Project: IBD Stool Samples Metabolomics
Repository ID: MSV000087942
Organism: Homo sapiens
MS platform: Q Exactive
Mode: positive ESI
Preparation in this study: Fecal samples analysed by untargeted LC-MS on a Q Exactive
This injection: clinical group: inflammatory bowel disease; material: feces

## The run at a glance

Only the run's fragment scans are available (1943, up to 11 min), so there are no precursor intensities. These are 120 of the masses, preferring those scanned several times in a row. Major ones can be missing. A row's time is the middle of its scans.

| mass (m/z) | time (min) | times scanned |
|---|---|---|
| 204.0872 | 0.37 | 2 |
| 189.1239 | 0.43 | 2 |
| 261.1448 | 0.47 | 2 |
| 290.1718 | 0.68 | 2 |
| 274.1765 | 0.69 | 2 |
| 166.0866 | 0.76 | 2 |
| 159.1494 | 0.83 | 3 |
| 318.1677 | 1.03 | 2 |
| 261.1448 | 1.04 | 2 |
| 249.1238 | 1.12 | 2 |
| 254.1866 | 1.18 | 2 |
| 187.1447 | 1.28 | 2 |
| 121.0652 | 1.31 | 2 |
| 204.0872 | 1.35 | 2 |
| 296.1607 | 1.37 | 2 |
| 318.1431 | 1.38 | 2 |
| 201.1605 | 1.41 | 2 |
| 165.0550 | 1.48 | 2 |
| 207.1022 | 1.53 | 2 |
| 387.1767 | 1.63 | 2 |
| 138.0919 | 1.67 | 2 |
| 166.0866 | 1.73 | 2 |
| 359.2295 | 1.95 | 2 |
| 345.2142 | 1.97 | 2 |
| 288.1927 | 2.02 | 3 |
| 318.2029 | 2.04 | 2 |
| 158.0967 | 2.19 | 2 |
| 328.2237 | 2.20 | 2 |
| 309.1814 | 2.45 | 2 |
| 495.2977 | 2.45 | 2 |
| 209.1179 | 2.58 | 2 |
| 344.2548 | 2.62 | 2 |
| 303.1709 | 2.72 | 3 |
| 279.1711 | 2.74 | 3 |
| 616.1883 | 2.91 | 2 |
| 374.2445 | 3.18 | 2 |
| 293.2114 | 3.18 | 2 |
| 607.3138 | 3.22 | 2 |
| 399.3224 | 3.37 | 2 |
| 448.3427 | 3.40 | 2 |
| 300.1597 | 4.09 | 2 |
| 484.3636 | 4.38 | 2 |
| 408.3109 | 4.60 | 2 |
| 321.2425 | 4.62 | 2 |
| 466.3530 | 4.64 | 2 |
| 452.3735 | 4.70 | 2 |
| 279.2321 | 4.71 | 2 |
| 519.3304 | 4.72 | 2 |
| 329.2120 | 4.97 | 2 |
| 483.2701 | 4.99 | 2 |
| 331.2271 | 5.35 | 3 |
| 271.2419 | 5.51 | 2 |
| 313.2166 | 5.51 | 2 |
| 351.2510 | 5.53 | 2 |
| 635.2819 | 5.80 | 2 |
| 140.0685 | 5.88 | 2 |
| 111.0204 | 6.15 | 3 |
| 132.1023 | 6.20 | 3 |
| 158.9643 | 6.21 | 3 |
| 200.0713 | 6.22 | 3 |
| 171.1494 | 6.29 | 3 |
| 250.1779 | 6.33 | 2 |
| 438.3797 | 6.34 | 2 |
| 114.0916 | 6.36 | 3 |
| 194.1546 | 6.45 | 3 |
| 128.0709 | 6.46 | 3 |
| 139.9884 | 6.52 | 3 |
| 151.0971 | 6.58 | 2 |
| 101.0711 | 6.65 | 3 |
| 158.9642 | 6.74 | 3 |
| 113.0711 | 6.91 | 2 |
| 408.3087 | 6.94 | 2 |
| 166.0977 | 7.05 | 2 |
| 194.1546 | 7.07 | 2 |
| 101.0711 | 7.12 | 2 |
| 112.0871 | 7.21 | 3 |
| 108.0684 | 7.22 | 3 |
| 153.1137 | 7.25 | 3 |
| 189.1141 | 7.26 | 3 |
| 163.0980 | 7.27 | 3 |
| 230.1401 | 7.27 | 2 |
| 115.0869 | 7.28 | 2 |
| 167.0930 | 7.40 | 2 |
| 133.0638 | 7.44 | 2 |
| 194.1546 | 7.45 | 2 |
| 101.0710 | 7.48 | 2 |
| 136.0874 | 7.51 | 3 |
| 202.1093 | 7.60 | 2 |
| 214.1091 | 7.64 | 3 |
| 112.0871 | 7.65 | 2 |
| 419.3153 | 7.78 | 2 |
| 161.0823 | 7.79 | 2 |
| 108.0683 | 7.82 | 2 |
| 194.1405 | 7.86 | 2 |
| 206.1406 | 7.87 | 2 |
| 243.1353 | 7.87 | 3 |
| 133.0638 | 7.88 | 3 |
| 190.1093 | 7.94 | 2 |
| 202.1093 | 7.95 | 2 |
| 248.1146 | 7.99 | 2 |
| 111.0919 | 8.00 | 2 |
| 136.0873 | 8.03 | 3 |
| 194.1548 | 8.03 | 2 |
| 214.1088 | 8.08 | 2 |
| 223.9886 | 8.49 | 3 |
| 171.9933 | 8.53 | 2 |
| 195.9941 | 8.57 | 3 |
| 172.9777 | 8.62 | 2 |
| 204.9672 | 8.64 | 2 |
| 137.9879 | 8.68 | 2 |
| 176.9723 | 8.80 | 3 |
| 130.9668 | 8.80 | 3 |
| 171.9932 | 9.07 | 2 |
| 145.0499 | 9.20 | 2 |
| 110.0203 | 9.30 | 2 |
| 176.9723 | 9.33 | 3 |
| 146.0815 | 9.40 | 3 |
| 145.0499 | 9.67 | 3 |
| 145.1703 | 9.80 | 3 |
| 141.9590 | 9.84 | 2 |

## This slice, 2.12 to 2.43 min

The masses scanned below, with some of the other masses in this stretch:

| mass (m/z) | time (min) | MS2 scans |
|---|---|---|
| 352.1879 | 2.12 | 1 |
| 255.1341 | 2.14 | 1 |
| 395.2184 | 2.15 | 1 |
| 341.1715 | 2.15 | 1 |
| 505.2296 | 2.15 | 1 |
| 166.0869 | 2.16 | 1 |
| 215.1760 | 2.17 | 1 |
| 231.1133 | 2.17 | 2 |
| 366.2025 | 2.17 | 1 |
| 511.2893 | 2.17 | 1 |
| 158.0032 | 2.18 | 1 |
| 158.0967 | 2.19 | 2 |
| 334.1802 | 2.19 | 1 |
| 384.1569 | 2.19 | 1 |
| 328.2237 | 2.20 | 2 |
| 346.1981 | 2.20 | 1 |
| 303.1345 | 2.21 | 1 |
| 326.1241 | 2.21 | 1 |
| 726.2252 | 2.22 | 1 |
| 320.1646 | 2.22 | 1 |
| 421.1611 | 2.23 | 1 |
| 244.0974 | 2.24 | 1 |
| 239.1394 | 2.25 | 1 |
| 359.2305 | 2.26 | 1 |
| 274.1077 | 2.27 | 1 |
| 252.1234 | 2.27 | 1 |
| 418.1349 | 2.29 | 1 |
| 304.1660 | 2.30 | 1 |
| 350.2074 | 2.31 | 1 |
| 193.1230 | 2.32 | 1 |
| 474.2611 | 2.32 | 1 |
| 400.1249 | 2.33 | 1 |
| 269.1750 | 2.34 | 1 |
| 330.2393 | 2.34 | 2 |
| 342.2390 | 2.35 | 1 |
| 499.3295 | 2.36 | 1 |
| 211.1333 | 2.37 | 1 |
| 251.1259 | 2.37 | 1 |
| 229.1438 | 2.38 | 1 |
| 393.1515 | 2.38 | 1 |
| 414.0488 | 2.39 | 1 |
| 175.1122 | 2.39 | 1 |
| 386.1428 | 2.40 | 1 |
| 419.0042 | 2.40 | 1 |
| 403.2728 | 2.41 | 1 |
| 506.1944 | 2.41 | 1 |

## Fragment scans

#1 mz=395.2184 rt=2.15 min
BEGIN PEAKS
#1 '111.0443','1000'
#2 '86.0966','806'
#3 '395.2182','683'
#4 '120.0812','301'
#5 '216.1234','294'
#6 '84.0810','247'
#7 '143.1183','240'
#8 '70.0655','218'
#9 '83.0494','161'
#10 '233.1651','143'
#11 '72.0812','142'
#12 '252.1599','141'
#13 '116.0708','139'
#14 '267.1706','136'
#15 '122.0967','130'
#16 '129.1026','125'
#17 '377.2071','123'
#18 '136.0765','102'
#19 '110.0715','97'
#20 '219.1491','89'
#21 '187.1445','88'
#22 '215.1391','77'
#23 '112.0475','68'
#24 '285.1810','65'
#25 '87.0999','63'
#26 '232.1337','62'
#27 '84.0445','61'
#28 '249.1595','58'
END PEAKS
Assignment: C20H31N2O6+; most likely C20H30N2O6 as [M+H]+. No structure assigned. Confidence 0.93.
Annotated peaks:
- 70.0655 = C4H8N+
- 72.0812 = C4H10N+
- 83.0494 = C5H7O+
- 84.0445 = C4H6NO+
- 84.0810 = C5H10N+
- 86.0966 = C5H12N+
- 111.0443 = C6H7O2+
- 116.0708 = C5H10NO2+
- 120.0812 = C8H10N+
- 122.0967 = C8H12N+
- 129.1026 = C6H13N2O+
- 136.0765 = C8H10NO+
- 143.1183 = C7H15N2O+
- 187.1445 = C9H19N2O2+
- 215.1391 = C10H19N2O3+
- 216.1234 = C10H18NO4+
- 219.1491 = C13H19N2O+
- 232.1337 = C14H18NO2+
- 233.1651 = C14H21N2O+
- 249.1595 = C14H21N2O2+
- 252.1599 = C14H22NO3+
- 267.1706 = C14H23N2O3+
- 285.1810 = C14H25N2O4+
- 377.2071 = C20H29N2O5+ (H2O lost)
- 395.2182 = C20H31N2O6+ (precursor)

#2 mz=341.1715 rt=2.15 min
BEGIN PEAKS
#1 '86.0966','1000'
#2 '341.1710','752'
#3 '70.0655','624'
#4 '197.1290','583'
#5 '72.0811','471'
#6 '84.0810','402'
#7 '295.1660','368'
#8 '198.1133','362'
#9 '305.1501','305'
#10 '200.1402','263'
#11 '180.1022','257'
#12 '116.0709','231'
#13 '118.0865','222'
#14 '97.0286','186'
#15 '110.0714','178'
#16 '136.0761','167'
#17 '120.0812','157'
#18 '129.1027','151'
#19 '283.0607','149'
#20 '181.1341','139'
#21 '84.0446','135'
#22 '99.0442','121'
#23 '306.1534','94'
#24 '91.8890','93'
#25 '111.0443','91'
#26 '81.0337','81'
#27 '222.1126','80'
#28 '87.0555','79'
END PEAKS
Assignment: C16H25N2O6+; most likely C16H24N2O6 as [M+H]+. No structure assigned. Confidence 0.71.
Annotated peaks:
- 70.0655 = C4H8N+
- 72.0811 = C4H10N+
- 81.0337 = C5H5O+
- 84.0446 = C4H6NO+
- 84.0810 = C5H10N+
- 86.0966 = C5H12N+
- 87.0555 = C3H7N2O+
- 97.0286 = C5H5O2+
- 99.0442 = C5H7O2+
- 111.0443 = C6H7O2+
- 116.0709 = C5H10NO2+
- 118.0865 = C5H12NO2+
- 120.0812 = C8H10N+
- 129.1027 = C6H13N2O+
- 136.0761 = C8H10NO+
- 180.1022 = C10H14NO2+
- 181.1341 = C10H17N2O+
- 197.1290 = C10H17N2O2+
- 198.1133 = C10H16NO3+
- 222.1126 = C12H16NO3+
- 295.1660 = C15H23N2O4+ (CH2O2 lost)
- 305.1501 = C16H21N2O4+ (2 H2O lost)
- 341.1710 = C16H25N2O6+ (precursor)
Candidates for C16H24N2O6 [M+H]+, with the chance of each:
- Miridesap, O=C(O)C1CCCN1C(=O)CCCCC(=O)N1CCCC1C(=O)O 0.26
- other 0.74

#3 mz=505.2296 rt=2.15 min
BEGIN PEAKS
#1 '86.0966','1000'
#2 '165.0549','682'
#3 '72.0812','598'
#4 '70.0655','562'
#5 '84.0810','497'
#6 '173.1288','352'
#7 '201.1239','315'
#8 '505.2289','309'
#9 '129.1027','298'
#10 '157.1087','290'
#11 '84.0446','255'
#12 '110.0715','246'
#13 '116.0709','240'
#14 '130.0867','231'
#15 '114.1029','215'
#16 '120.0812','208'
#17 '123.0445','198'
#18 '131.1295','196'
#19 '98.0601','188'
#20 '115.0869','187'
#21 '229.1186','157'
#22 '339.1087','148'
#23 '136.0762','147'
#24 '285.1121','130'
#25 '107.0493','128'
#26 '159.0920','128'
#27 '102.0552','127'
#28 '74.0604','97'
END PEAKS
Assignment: Fragments with one fitting formula: 173.1288 C8H17N2O2+, 159.0920 C10H11N2+, 157.1087 C6H13N4O+, 136.0762 C8H10NO+, 131.1295 C5H15N4+, 130.0867 C6H12NO2+, 129.1027 C6H13N2O+, 123.0445 C7H7O2+, 120.0812 C8H10N+, 116.0709 C5H10NO2+, 115.0869 C5H11N2O+, 114.1029 C5H12N3+, 110.0715 C5H8N3+, 107.0493 C7H7O+, 102.0552 C4H8NO2+, 98.0601 C5H8NO+, 86.0966 C5H12N+, 84.0810 C5H10N+, 84.0446 C4H6NO+, 74.0604 C3H8NO+, 72.0812 C4H10N+, 70.0655 C4H8N+. Possible markers: 120.0812 (phenylalanine immonium), 110.0715 (histidine immonium), 86.0966 (leucine or isoleucine immonium). Formula candidates: C24H33N4O8+ 0.22.

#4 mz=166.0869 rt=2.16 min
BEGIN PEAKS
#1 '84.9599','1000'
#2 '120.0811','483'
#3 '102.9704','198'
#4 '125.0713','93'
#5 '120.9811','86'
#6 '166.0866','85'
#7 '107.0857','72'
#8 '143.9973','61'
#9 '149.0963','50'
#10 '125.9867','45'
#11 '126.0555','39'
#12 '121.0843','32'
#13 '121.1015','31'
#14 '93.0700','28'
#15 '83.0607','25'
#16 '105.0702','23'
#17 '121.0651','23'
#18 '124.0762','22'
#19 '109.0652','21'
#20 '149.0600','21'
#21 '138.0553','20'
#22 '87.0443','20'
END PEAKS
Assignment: The ion is C9H12NO2+. Possibly formed in the source. Some main peaks are unassigned, so the spectrum may be mixed.

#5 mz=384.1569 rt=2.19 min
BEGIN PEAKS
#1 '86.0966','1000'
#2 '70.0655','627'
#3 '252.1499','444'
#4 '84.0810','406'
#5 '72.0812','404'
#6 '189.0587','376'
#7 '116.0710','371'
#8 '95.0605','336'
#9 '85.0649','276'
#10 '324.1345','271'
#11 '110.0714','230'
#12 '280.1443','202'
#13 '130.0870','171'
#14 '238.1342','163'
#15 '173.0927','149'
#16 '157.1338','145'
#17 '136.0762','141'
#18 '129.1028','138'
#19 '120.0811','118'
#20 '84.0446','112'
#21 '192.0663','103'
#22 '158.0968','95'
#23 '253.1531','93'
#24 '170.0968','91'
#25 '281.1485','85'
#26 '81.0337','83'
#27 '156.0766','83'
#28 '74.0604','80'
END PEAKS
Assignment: Fragments with one fitting formula: 173.0927 C7H13N2O3+, 170.0968 C12H12N+, 158.0968 C11H12N+, 157.1338 C8H17N2O+, 156.0766 C6H10N3O2+, 136.0762 C8H10NO+, 130.0870 C6H12NO2+, 129.1028 C6H13N2O+, 120.0811 C8H10N+, 116.0710 C5H10NO2+, 110.0714 C5H8N3+, 95.0605 C5H7N2+, 86.0966 C5H12N+, 85.0649 C5H9O+, 84.0810 C5H10N+, 84.0446 C4H6NO+, 81.0337 C5H5O+, 74.0604 C3H8NO+, 72.0812 C4H10N+, 70.0655 C4H8N+. Possible markers: 110.0714 (histidine immonium), 86.0966 (leucine or isoleucine immonium), 84.0810 (lysine or pipecolate immonium). Formula candidates: C20H22N3O5+ 0.11.

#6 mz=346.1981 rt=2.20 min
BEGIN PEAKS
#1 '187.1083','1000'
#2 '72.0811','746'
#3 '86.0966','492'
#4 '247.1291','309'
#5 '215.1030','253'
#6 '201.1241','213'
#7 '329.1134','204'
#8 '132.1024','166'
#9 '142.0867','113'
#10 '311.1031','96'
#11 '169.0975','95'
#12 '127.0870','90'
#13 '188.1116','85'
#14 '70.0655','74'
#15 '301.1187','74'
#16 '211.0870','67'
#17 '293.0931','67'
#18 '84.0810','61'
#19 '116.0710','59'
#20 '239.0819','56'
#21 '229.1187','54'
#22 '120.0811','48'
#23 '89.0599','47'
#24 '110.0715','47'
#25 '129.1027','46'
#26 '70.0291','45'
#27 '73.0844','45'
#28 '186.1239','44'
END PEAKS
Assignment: C15H28N3O6+; most likely C15H27N3O6 as [M+H]+. No structure assigned. Confidence 0.97. Class: Polypeptides.
Annotated peaks:
- 70.0291 = C3H4NO+
- 70.0655 = C4H8N+
- 72.0811 = C4H10N+
- 84.0810 = C5H10N+
- 86.0966 = C5H12N+
- 89.0599 = C4H9O2+
- 110.0715 = C5H8N3+
- 116.0710 = C5H10NO2+
- 120.0811 = C8H10N+
- 127.0870 = C6H11N2O+
- 129.1027 = C6H13N2O+
- 132.1024 = C6H14NO2+
- 142.0867 = C7H12NO2+
- 169.0975 = C8H13N2O2+
- 186.1239 = C8H16N3O2+
- 187.1083 = C8H15N2O3+
- 201.1241 = C9H17N2O3+
- 215.1030 = C9H15N2O4+
- 229.1187 = C10H17N2O4+
- 247.1291 = C10H19N2O5+ (C5H9NO lost)
Candidates for C15H27N3O6 [M+H]+, with the chance of each:
- Val-Asp-Ile, CCC(C)C(NC(=O)C(CC(=O)O)NC(=O)C(N)C(C)C)C(=O)O 0.09
- Val-Asp-Leu, CC(C)CC(NC(=O)C(CC(=O)O)NC(=O)C(N)C(C)C)C(=O)O 0.07
- other 0.84

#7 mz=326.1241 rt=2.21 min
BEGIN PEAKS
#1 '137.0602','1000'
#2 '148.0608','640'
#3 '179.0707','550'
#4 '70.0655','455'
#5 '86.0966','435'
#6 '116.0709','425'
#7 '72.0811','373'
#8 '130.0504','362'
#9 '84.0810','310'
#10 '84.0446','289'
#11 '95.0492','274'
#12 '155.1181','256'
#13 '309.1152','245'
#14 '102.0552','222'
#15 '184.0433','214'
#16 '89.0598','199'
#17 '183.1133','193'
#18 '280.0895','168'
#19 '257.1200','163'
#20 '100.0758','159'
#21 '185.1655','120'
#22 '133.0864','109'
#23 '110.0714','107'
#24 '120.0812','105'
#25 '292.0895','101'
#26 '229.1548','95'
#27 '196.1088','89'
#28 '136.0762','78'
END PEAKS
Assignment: C15H20NO7+; most likely C15H19NO7 as [M+H]+. No structure assigned. Confidence 0.95.
Annotated peaks:
- 70.0655 = C4H8N+
- 72.0811 = C4H10N+
- 84.0446 = C4H6NO+
- 84.0810 = C5H10N+
- 86.0966 = C5H12N+
- 89.0598 = C4H9O2+
- 95.0492 = C6H7O+
- 100.0758 = C5H10NO+
- 102.0552 = C4H8NO2+
- 116.0709 = C5H10NO2+
- 120.0812 = C8H10N+
- 130.0504 = C5H8NO3+
- 133.0864 = C6H13O3+
- 136.0762 = C8H10NO+
- 137.0602 = C8H9O2+
- 148.0608 = C5H10NO4+
- 179.0707 = C10H11O3+
Candidates for C15H19NO7 [M+H]+, with the chance of each:
- COc1cc(CCC(=O)NC(CCC(=O)O)C(=O)O)ccc1O (in silico) 0.12
- COc1ccc(CCC(=O)NC(CCC(=O)O)C(=O)O)cc1O (in silico) 0.05
- other 0.83

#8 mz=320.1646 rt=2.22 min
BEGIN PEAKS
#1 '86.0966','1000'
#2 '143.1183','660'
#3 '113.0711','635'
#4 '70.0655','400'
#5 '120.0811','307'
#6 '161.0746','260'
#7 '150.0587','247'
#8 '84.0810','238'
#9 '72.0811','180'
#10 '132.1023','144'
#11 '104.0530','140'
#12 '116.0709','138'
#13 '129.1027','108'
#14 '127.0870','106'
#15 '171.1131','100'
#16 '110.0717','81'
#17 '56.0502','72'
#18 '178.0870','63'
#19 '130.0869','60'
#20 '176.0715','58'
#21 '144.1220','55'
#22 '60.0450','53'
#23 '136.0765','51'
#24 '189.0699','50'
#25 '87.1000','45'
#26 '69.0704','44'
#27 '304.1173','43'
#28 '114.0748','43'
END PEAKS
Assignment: C13H26N3O4S+; most likely C13H25N3O4S as [M+H]+. No structure assigned. Confidence 0.97.
Annotated peaks:
- 56.0502 = C3H6N+
- 60.0450 = C2H6NO+
- 69.0704 = C5H9+
- 70.0655 = C4H8N+
- 72.0811 = C4H10N+
- 84.0810 = C5H10N+
- 86.0966 = C5H12N+
- 104.0530 = C4H10NS+
- 110.0717 = C5H8N3+
- 113.0711 = C5H9N2O+
- 116.0709 = C5H10NO2+
- 120.0811 = C8H10N+
- 127.0870 = C6H11N2O+
- 129.1027 = C6H13N2O+
- 130.0869 = C6H12NO2+
- 132.1023 = C6H14NO2+
- 136.0765 = C8H10NO+
- 143.1183 = C7H15N2O+
- 150.0587 = C5H12NO2S+
- 161.0746 = C6H13N2OS+
- 171.1131 = C8H15N2O2+
- 176.0715 = C10H10NO2+
- 178.0870 = C10H12NO2+
- 189.0699 = C7H13N2O2S+
Candidates for C13H25N3O4S [M+H]+, with the chance of each:
- Gly-Leu-Met, CSCCC(NC(=O)C(CC(C)C)NC(=O)CN)C(=O)O 0.21
- Gly-Ile-Met, CCC(C)C(NC(=O)CN)C(=O)NC(CCSC)C(=O)O 0.04
- other 0.75

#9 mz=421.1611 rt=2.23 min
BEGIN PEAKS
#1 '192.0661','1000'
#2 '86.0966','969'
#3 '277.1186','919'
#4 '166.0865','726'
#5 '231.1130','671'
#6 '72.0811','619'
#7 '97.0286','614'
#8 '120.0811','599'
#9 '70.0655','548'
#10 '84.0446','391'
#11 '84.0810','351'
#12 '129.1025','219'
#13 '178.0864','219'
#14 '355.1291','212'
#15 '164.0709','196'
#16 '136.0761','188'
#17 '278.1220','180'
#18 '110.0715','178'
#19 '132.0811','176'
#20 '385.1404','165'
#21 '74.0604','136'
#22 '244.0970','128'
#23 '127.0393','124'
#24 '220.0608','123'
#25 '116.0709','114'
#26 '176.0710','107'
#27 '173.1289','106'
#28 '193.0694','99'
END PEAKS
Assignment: Ion formula probably C20H25N2O8+. Confidence 0.54.
Annotated peaks:
- 70.0655 = C4H8N+
- 72.0811 = C4H10N+
- 74.0604 = C3H8NO+
- 84.0446 = C4H6NO+
- 84.0810 = C5H10N+
- 86.0966 = C5H12N+
- 97.0286 = C5H5O2+
- 116.0709 = C5H10NO2+
- 120.0811 = C8H10N+
- 127.0393 = C6H7O3+
- 129.1025 = C6H13N2O+
- 132.0811 = C9H10N+
- 136.0761 = C8H10NO+
- 164.0709 = C9H10NO2+
- 166.0865 = C9H12NO2+
- 173.1289 = C8H17N2O2+
- 176.0710 = C10H10NO2+
- 178.0864 = C10H12NO2+
- 192.0661 = C10H10NO3+
- 220.0608 = C11H10NO4+
- 231.1130 = C13H15N2O2+
- 244.0970 = C14H14NO3+
- 277.1186 = C14H17N2O4+
- 355.1291 = C19H19N2O5+
- 385.1404 = C20H21N2O6+ (2 H2O lost)

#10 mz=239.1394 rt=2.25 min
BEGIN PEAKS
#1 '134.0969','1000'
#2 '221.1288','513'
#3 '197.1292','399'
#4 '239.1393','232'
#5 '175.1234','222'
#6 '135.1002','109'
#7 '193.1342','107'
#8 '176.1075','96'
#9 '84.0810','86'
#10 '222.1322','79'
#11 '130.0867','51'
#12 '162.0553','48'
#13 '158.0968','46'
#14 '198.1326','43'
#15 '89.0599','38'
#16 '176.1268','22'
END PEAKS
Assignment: C12H19N2O3+; most likely C12H18N2O3 as [M+H]+. No structure assigned. Confidence 0.97. Class: Carboxylic acids and derivatives.
Annotated peaks:
- 84.0810 = C5H10N+
- 130.0867 = C6H12NO2+
- 134.0969 = C9H12N+
- 158.0968 = C11H12N+
- 162.0553 = C9H8NO2+
- 175.1234 = C11H15N2+ (CH2O2 + H2O lost)
- 176.1075 = C11H14NO+ (CH5NO2 lost)
- 193.1342 = C11H17N2O+ (CH2O2 lost)
- 197.1292 = C10H17N2O2+ (C2H2O lost)
- 221.1288 = C12H17N2O2+ (H2O lost)
- 239.1393 = C12H19N2O3+ (precursor)
Candidates for C12H18N2O3 [M+H]+, with the chance of each:
- CC(=O)NC(CCCCn1cccc1)C(=O)O (in silico) 0.13
- CC(=O)c1cccn1CCCCC(N)C(=O)O (in silico) 0.06
- other 0.81

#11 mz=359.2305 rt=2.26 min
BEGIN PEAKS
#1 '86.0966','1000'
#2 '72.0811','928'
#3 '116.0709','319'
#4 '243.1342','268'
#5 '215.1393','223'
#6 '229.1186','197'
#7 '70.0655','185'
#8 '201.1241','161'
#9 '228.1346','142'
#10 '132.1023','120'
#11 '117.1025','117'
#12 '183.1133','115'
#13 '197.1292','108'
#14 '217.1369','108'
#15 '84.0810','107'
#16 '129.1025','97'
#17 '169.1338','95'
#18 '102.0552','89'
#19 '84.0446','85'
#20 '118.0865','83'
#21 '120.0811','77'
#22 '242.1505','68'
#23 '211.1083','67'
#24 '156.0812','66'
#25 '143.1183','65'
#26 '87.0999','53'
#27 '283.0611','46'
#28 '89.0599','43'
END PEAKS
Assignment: C16H31N4O5+; most likely C16H30N4O5 as [M+H]+. No structure assigned. Confidence 0.92.
Annotated peaks:
- 70.0655 = C4H8N+
- 72.0811 = C4H10N+
- 84.0446 = C4H6NO+
- 84.0810 = C5H10N+
- 86.0966 = C5H12N+
- 89.0599 = C4H9O2+
- 102.0552 = C4H8NO2+
- 116.0709 = C5H10NO2+
- 117.1025 = C5H13N2O+
- 118.0865 = C5H12NO2+
- 120.0811 = C8H10N+
- 129.1025 = C6H13N2O+
- 132.1023 = C6H14NO2+
- 143.1183 = C7H15N2O+
- 156.0812 = C11H10N+
- 169.1338 = C9H17N2O+
- 183.1133 = C9H15N2O2+
- 197.1292 = C10H17N2O2+
- 201.1241 = C9H17N2O3+
- 211.1083 = C10H15N2O3+
- 215.1393 = C10H19N2O3+
- 228.1346 = C10H18N3O3+
- 229.1186 = C10H17N2O4+
- 242.1505 = C11H20N3O3+
- 243.1342 = C11H19N2O4+

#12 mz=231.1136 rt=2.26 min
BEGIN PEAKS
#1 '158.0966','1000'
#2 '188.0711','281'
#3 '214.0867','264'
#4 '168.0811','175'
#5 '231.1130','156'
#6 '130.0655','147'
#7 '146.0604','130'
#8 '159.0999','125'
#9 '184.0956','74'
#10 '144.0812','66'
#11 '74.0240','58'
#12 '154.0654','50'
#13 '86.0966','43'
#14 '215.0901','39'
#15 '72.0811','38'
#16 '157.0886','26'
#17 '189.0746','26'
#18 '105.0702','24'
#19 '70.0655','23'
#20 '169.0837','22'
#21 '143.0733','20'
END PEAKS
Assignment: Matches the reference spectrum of Tetrahydroharman-3-carboxylic acid. Formula C13H14N2O2, ion [M+H]+, structure CC1NC(C(=O)O)Cc2c1[nH]c1ccccc21.
Annotated peaks:
- 74.0240 = C2H4NO2+
- 130.0655 = C9H8N+ indolylmethyl (quinolinium)
- 144.0812 = C10H10N+ (C3H5NO2 lost)
- 146.0604 = C9H8NO+ (C4H7NO lost)
- 154.0654 = C11H8N+ (C2H7NO2 lost)
- 158.0966 = C11H12N+ (C2H3NO2 lost)
- 168.0811 = C12H10N+ (CH5NO2 lost)
- 188.0711 = C11H10NO2+ (C2H5N lost)
- 214.0867 = C13H12NO2+ (NH3 lost)
- 231.1130 = C13H15N2O2+ (precursor)

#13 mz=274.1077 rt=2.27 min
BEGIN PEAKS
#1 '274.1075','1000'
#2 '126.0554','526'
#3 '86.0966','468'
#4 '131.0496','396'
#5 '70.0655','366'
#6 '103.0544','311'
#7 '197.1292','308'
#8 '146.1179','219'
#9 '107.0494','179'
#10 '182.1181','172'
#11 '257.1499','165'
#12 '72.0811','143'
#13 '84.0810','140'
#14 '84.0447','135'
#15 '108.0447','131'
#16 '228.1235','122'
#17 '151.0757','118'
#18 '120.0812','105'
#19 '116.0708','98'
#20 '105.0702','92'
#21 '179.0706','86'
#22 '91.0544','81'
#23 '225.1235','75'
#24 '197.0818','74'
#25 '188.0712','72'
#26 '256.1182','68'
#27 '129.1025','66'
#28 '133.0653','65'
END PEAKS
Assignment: C15H16NO4+; most likely C15H15NO4 as [M+H]+. No structure assigned. Confidence 0.70.
Annotated peaks:
- 70.0655 = C4H8N+
- 72.0811 = C4H10N+
- 84.0447 = C4H6NO+
- 84.0810 = C5H10N+
- 91.0544 = C7H7+
- 103.0544 = C8H7+
- 105.0702 = C8H9+
- 107.0494 = C7H7O+
- 108.0447 = C6H6NO+
- 116.0708 = C5H10NO2+
- 120.0812 = C8H10N+
- 126.0554 = C6H8NO2+
- 131.0496 = C9H7O+
- 133.0653 = C9H9O+
- 151.0757 = C9H11O2+
- 179.0706 = C10H11O3+ (C5H5NO lost)
- 188.0712 = C11H10NO2+ (C4H6O2 lost)
- 197.0818 = C10H13O4+ (C5H3N lost)
- 274.1075 = C15H16NO4+ (precursor)

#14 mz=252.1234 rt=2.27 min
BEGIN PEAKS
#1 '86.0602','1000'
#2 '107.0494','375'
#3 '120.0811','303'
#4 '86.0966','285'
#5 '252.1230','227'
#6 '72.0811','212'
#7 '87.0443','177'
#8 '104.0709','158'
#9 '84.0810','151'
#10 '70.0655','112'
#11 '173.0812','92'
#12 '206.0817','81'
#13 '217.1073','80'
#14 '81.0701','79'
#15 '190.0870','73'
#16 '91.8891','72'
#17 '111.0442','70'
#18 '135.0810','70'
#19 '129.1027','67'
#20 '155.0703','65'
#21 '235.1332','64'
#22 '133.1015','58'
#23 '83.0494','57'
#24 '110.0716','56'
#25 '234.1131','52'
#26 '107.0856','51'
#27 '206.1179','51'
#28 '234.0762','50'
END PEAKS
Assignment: C13H18NO4+; most likely C13H17NO4 as [M+H]+. No structure assigned. Confidence 0.95.
Annotated peaks:
- 70.0655 = C4H8N+
- 72.0811 = C4H10N+
- 81.0701 = C6H9+
- 83.0494 = C5H7O+
- 84.0810 = C5H10N+
- 86.0602 = C4H8NO+
- 86.0966 = C5H12N+
- 87.0443 = C4H7O2+
- 104.0709 = C4H10NO2+
- 107.0494 = C7H7O+
- 107.0856 = C8H11+
- 111.0442 = C6H7O2+
- 120.0811 = C8H10N+
- 133.1015 = C10H13+
- 135.0810 = C9H11O+
- 155.0703 = C8H11O3+ (C5H7NO lost)
- 173.0812 = C8H13O4+ (C5H5N lost)
- 190.0870 = C11H12NO2+ (C2H6O2 lost)
- 206.0817 = C11H12NO3+ (C2H6O lost)
- 206.1179 = C12H16NO2+ (CH2O2 lost)
- 234.1131 = C13H16NO3+ (H2O lost)
- 252.1230 = C13H18NO4+ (precursor)
Candidates for C13H17NO4 [M+H]+, with the chance of each:
- O=C(O)CCCNC(=O)CCc1ccc(O)cc1 (in silico) 0.20
- 4-[[2-(4-methoxyphenyl)acetyl]amino]butanoic acid, COc1ccc(CC(=O)NCCCC(=O)O)cc1 0.05
- other 0.75

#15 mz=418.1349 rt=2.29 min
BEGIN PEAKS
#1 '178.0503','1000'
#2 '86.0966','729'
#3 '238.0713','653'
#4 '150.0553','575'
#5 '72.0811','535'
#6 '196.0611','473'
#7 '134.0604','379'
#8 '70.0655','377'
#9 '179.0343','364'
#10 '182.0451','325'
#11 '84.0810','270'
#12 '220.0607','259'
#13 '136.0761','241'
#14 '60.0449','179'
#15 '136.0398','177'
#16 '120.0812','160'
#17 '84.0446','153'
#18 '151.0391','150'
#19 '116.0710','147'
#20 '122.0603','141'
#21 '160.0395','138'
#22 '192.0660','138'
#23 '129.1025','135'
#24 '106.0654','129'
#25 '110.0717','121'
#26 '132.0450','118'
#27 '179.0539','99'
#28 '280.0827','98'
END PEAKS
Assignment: The ion is C17H24NO11+. Confidence 1.00.
Annotated peaks:
- 60.0449 = C2H6NO+
- 70.0655 = C4H8N+
- 72.0811 = C4H10N+
- 84.0446 = C4H6NO+
- 84.0810 = C5H10N+
- 86.0966 = C5H12N+
- 106.0654 = C7H8N+
- 116.0710 = C5H10NO2+
- 120.0812 = C8H10N+
- 122.0603 = C7H8NO+
- 132.0450 = C8H6NO+
- 134.0604 = C8H8NO+
- 136.0398 = C7H6NO2+
- 136.0761 = C8H10NO+
- 150.0553 = C8H8NO2+
- 151.0391 = C8H7O3+
- 160.0395 = C9H6NO2+
- 178.0503 = C9H8NO3+
- 179.0343 = C9H7O4+
- 182.0451 = C8H8NO4+
- 192.0660 = C10H10NO3+
- 196.0611 = C9H10NO4+
- 220.0607 = C11H10NO4+
- 238.0713 = C11H12NO5+
- 280.0827 = C13H14NO6+

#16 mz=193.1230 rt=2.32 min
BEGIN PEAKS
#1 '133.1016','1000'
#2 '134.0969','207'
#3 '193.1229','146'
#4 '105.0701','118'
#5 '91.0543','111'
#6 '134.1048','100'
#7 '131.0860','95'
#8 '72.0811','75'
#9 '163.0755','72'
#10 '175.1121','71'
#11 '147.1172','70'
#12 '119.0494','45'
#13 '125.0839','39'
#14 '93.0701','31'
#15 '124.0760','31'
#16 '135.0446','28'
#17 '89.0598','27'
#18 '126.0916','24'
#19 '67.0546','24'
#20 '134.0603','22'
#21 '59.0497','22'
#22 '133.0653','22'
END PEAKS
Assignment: The ion is C12H17O2+. Confidence 1.00.
Annotated peaks:
- 91.0543 = C7H7+
- 105.0701 = C8H9+ (C4H8O2 lost)
- 119.0494 = C8H7O+ (C4H10O lost)
- 131.0860 = C10H11+ (C2H6O2 lost)
- 133.1016 = C10H13+ (C2H4O2 lost)
- 147.1172 = C11H15+ (CH2O2 lost)
- 163.0755 = C10H11O2+ (C2H6 lost)
- 175.1121 = C12H15O+ (H2O lost)
- 193.1229 = C12H17O2+ (precursor)
Candidates for C12H16O2 [M+H]+, with the chance of each:
- CC(=O)OC1CC2CC1C1CC=CC21 0.10
- C=C(C)C1C=CC2(C)OC(=O)CC2C1 0.06
- other 0.84

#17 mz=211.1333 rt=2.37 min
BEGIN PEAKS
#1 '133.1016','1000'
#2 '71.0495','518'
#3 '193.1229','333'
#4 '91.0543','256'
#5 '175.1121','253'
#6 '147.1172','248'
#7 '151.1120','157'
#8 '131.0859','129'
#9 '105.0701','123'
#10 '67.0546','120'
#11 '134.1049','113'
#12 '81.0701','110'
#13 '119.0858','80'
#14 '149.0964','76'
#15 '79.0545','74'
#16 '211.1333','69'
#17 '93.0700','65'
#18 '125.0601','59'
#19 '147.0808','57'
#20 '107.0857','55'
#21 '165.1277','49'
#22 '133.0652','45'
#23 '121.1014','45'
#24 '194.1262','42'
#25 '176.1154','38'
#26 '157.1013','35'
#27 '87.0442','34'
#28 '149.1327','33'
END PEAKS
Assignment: C12H19O3+; most likely C12H18O3 as [M+H]+. No structure assigned. Confidence 0.93.
Annotated peaks:
- 67.0546 = C5H7+
- 71.0495 = C4H7O+
- 79.0545 = C6H7+
- 81.0701 = C6H9+
- 91.0543 = C7H7+
- 93.0700 = C7H9+
- 105.0701 = C8H9+
- 107.0857 = C8H11+
- 119.0858 = C9H11+ (C3H8O3 lost)
- 121.1014 = C9H13+ (C3H6O3 lost)
- 125.0601 = C7H9O2+ (C5H10O lost)
- 131.0859 = C10H11+
- 133.0652 = C9H9O+
- 133.1016 = C10H13+ (C2H6O3 lost)
- 147.0808 = C10H11O+
- 147.1172 = C11H15+ (CH2O2 + H2O lost)
- 149.0964 = C10H13O+ (C2H6O2 lost)
- 151.1120 = C10H15O+ (C2H4O2 lost)
- 165.1277 = C11H17O+ (CH2O2 lost)
- 175.1121 = C12H15O+ (2 H2O lost)
- 193.1229 = C12H17O2+ (H2O lost)
- 211.1333 = C12H19O3+ (precursor)
Candidates for C12H18O3 [M+H]+, with the chance of each:
- Jasmonic acid, CCC=CCC1C(=O)CCC1CC(=O)O 0.40
- other 0.60

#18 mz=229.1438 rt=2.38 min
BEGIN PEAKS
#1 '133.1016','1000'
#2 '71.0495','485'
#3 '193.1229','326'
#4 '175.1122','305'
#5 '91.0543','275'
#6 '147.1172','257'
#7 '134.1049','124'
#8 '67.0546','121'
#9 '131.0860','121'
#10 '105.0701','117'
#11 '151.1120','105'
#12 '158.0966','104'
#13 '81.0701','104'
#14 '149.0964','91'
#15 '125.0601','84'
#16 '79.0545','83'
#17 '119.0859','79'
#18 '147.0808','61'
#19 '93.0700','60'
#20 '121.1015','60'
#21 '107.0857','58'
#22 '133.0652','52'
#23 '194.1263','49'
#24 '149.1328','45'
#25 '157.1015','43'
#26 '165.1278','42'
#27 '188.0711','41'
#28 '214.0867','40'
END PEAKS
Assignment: C12H21O4+; most likely C12H20O4 as [M+H]+. No structure assigned. Confidence 0.97.
Annotated peaks:
- 67.0546 = C5H7+
- 71.0495 = C4H7O+
- 79.0545 = C6H7+
- 81.0701 = C6H9+
- 91.0543 = C7H7+
- 93.0700 = C7H9+
- 105.0701 = C8H9+
- 107.0857 = C8H11+
- 119.0859 = C9H11+
- 121.1015 = C9H13+
- 125.0601 = C7H9O2+
- 131.0860 = C10H11+
- 133.0652 = C9H9O+
- 133.1016 = C10H13+
- 147.0808 = C10H11O+
- 147.1172 = C11H15+
- 149.0964 = C10H13O+
- 149.1328 = C11H17+ (CH4O4 lost)
- 151.1120 = C10H15O+ (C2H6O3 lost)
- 157.1015 = C12H13+
- 165.1278 = C11H17O+ (CH2O2 + H2O lost)
- 175.1122 = C12H15O+ (3 H2O lost)
- 193.1229 = C12H17O2+ (2 H2O lost)

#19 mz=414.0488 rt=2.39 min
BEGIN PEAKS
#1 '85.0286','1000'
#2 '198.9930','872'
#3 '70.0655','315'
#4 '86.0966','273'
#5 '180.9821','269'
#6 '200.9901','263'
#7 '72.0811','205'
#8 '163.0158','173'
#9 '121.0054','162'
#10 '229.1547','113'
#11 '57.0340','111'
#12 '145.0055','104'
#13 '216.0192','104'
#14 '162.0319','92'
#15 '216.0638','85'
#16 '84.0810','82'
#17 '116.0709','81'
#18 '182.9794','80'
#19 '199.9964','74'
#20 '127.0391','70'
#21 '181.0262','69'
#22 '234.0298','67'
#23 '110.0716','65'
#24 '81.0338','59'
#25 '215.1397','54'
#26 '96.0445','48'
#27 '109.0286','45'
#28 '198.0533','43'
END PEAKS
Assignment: The ion is C12H23Cl3NO8+. Confidence 1.00.
Annotated peaks:
- 57.0340 = C3H5O+
- 81.0338 = C5H5O+
- 85.0286 = C4H5O2+
- 109.0286 = C6H5O2+
- 121.0054 = C4H6ClO2+
- 127.0391 = C6H7O3+
- 145.0055 = C6H6ClO2+
- 162.0319 = C6H9ClNO2+
- 163.0158 = C6H8ClO3+
- 180.9821 = C6H7Cl2O2+
- 181.0262 = C6H10ClO4+
- 198.0533 = C6H13ClNO4+
- 198.9930 = C6H9Cl2O3+
- 216.0192 = C6H12Cl2NO3+
- 216.0638 = C6H15ClNO5+
- 234.0298 = C6H14Cl2NO4+

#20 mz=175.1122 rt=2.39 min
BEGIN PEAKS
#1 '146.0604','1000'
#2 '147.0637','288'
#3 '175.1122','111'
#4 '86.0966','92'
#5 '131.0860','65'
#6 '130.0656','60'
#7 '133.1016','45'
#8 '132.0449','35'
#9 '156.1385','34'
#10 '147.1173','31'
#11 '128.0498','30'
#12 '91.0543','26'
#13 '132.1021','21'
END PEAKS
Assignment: The ion is C12H15O+. This ion alone may not settle the call. Some main peaks are unassigned, so the spectrum may be mixed.

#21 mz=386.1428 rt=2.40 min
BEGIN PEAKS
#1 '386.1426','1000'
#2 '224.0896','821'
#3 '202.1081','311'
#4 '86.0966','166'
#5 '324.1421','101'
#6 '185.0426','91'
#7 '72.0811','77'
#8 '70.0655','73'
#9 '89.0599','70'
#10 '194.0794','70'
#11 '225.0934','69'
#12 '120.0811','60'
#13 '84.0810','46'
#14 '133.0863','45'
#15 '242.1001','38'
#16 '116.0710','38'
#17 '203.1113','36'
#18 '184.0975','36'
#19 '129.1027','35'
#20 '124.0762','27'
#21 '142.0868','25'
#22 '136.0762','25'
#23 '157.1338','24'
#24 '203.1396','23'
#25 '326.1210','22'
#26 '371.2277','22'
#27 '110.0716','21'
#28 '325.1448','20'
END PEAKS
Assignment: C15H25NNaO9+; most likely C15H25NO9 as [M+Na]+. No structure assigned. Confidence 0.88.
Annotated peaks:
- 70.0655 = C4H8N+
- 72.0811 = C4H10N+
- 84.0810 = C5H10N+
- 86.0966 = C5H12N+
- 89.0599 = C4H9O2+
- 116.0710 = C5H10NO2+
- 120.0811 = C8H10N+
- 133.0863 = C6H13O3+
- 184.0975 = C9H14NO3+
- 185.0426 = C6H10NaO5+
- 194.0794 = C8H13NNaO3+
- 202.1081 = C9H16NO4+
- 224.0896 = C9H15NNaO4+
- 242.1001 = C9H17NNaO5+
- 324.1421 = C14H23NNaO6+ (CH2O3 lost)
- 386.1426 = C15H25NNaO9+ (precursor)

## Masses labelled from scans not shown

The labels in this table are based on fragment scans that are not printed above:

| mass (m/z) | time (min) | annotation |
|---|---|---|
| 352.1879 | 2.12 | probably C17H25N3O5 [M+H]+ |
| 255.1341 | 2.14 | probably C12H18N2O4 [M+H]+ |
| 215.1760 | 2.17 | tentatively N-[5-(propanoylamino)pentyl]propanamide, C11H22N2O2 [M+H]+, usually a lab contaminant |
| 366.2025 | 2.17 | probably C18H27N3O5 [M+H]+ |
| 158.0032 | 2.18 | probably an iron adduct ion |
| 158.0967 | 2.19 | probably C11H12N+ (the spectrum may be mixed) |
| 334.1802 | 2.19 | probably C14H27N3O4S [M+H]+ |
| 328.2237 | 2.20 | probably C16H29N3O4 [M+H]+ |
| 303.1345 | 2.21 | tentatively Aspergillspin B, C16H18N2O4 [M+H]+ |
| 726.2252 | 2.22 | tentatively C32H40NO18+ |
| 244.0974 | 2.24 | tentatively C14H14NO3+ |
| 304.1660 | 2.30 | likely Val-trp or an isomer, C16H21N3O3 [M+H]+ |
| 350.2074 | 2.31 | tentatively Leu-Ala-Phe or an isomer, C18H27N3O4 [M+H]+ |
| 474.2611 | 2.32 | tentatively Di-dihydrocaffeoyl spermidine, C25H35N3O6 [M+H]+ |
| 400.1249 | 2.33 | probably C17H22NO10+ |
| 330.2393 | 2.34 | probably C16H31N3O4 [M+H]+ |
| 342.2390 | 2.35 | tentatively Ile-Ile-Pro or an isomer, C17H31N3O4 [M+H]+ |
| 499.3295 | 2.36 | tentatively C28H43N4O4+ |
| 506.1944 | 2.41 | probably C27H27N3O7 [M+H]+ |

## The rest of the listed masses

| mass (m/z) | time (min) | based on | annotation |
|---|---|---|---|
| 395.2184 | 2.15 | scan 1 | probably C20H30N2O6 [M+H]+ |
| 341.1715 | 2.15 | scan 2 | probably C16H24N2O6 [M+H]+ |
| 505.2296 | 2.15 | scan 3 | unknown |
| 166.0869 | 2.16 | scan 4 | probably C9H12NO2+ (the spectrum may be mixed) |
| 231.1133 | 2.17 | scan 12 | putatively Tetrahydroharman-3-carboxylic acid, C13H14N2O2 [M+H]+ |
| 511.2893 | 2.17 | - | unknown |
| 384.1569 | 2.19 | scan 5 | unknown |
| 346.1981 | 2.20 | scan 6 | probably C15H27N3O6 [M+H]+ |
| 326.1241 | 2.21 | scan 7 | probably C15H19NO7 [M+H]+ |
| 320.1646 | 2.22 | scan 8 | probably C13H25N3O4S [M+H]+ |
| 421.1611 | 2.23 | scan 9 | tentatively C20H25N2O8+ |
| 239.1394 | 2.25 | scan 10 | probably C12H18N2O3 [M+H]+ |
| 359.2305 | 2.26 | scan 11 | probably C16H30N4O5 [M+H]+ |
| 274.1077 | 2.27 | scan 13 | probably C15H15NO4 [M+H]+ |
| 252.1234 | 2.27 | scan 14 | probably C13H17NO4 [M+H]+ |
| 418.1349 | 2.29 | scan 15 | C17H24NO11+ |
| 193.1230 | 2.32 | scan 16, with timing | probably [M+H-2H2O]+ of the molecule that gives 229.1438 (C12H20O4) |
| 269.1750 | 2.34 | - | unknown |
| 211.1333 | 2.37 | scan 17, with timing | probably [M+H-H2O]+ of the molecule that gives 229.1438 (C12H20O4) |
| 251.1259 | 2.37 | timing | probably [M+Na]+ of the molecule that gives 229.1438 (C12H20O4) |
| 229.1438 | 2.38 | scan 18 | probably C12H20O4 [M+H]+ |
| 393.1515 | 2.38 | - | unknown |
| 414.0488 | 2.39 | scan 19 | C12H23Cl3NO8+ |
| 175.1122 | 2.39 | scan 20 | probably C12H15O+ (the spectrum may be mixed) |
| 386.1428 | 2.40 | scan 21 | probably C15H25NO9 [M+Na]+ |
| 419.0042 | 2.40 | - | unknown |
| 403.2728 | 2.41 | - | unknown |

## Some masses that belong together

- At 2.38 min, 4 masses probably come from one molecule, C12H20O4: 229.1438 [M+H]+, 251.1259 [M+Na]+, 211.1333 [M+H-H2O]+ and 193.1230 [M+H-2H2O]+.